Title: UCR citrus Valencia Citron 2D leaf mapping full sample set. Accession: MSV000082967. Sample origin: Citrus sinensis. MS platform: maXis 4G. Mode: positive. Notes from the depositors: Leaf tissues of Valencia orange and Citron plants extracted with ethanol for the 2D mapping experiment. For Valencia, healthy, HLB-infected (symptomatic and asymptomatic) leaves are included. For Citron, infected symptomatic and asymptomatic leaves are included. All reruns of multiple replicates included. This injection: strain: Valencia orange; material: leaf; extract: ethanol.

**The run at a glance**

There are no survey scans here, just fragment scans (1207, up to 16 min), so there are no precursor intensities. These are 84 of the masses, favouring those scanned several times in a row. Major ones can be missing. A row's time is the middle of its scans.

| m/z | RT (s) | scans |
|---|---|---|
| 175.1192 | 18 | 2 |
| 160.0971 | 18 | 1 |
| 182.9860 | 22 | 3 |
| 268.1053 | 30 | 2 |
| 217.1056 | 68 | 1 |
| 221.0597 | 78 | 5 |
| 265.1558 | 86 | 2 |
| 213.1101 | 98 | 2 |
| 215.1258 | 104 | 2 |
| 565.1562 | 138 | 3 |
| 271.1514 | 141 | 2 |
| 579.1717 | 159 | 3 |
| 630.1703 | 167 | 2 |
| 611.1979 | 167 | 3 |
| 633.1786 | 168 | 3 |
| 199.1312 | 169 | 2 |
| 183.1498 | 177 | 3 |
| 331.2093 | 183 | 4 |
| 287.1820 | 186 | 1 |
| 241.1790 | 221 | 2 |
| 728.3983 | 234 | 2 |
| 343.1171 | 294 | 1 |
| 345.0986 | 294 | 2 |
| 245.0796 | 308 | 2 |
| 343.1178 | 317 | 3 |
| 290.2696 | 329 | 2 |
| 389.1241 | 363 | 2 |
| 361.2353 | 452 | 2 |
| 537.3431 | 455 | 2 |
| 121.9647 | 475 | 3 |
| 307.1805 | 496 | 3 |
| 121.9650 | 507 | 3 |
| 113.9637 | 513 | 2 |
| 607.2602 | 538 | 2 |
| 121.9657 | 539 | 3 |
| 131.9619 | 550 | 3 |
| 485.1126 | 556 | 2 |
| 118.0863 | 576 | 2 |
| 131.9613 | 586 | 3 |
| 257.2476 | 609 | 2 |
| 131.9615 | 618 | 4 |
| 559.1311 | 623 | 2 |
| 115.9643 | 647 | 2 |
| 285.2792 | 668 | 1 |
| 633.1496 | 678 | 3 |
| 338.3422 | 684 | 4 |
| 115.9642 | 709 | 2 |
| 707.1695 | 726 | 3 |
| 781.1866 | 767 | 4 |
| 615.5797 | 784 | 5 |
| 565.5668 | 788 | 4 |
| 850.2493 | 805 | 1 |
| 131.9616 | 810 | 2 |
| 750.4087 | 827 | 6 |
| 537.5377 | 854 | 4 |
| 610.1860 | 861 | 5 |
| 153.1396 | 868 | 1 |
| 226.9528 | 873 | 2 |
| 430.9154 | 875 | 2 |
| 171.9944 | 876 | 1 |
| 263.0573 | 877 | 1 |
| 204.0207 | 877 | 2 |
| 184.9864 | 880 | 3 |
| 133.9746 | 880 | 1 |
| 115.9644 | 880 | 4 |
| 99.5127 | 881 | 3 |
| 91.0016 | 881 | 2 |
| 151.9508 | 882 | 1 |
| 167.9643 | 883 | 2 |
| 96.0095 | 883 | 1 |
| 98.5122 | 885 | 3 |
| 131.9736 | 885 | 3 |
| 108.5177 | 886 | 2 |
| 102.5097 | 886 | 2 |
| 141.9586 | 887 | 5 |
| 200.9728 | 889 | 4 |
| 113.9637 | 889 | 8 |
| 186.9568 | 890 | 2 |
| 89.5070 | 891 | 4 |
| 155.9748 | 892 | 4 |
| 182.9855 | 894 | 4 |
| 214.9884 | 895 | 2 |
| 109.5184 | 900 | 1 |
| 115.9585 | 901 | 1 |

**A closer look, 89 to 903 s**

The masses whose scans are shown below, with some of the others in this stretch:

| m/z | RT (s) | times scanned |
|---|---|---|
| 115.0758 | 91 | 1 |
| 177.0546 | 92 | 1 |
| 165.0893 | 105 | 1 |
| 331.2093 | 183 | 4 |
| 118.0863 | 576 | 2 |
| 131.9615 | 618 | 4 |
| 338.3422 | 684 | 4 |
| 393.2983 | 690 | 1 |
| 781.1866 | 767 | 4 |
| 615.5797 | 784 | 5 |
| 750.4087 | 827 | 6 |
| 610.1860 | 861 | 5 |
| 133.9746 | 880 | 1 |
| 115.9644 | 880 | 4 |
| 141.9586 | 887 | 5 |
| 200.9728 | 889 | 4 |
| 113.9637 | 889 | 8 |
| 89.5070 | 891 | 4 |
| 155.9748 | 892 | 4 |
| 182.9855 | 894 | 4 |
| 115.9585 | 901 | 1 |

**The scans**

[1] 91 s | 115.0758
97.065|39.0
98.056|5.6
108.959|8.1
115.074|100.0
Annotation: Ion C6H11O2+, likely [M+H]+ of C6H10O2; structure open. Confidence 0.75.
Assigned peaks:
  97.065 C6H9O+ (H2O lost)
  115.074 precursor

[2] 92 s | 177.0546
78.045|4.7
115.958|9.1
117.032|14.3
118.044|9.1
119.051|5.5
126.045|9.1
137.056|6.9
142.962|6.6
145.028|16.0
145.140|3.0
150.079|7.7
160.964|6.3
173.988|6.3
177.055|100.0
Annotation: Ion C10H9O3+, likely [M+H]+ of C10H8O3; structure open.

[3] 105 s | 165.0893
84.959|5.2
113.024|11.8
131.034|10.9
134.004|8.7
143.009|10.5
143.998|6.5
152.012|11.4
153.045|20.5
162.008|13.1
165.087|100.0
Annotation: Tentative composition C8H14NaO2+. Another ion of the same compound would help confirm this.

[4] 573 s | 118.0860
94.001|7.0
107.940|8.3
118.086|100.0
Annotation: Tentative composition C5H12NO2+. This scan alone may not settle the call.

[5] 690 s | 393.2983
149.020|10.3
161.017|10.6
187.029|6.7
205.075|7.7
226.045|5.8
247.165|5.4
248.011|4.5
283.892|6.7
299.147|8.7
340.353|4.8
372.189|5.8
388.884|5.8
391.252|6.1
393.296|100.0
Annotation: Composition C22H42NaO4+; not identified further. Another ion of the same compound would help confirm this.

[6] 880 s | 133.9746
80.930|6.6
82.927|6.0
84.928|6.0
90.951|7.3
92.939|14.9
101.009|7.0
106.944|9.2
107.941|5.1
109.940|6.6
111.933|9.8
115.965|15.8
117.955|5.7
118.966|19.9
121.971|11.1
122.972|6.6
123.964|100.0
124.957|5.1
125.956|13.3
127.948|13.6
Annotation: Likely inorganic or metal-containing ion. This scan alone may not settle the call. Confidence 0.73.

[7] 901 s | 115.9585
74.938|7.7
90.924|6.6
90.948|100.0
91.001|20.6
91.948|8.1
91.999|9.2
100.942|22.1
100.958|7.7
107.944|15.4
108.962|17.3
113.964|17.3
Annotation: Likely inorganic or metal-containing ion. Confidence 0.80.

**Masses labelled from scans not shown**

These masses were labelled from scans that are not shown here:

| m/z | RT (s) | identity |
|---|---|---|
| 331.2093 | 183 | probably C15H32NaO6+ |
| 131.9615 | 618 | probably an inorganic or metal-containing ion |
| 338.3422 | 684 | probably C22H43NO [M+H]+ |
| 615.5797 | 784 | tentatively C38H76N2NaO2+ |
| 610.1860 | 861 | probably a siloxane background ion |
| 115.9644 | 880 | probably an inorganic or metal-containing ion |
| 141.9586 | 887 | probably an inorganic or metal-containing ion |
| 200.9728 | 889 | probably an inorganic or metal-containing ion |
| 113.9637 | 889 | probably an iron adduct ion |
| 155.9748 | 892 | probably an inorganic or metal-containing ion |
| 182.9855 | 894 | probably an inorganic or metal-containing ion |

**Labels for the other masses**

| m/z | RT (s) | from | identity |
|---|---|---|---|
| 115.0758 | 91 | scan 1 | probably C6H10O2 [M+H]+ |
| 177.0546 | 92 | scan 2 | probably C10H8O3 [M+H]+ |
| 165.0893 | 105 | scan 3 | tentatively C8H14NaO2+ |
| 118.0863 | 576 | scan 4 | tentatively C5H12NO2+ |
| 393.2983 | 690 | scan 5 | probably C22H42NaO4+ |
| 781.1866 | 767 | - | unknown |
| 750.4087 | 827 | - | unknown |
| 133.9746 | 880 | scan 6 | probably an inorganic or metal-containing ion |
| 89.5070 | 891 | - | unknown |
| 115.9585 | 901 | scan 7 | probably an inorganic or metal-containing ion |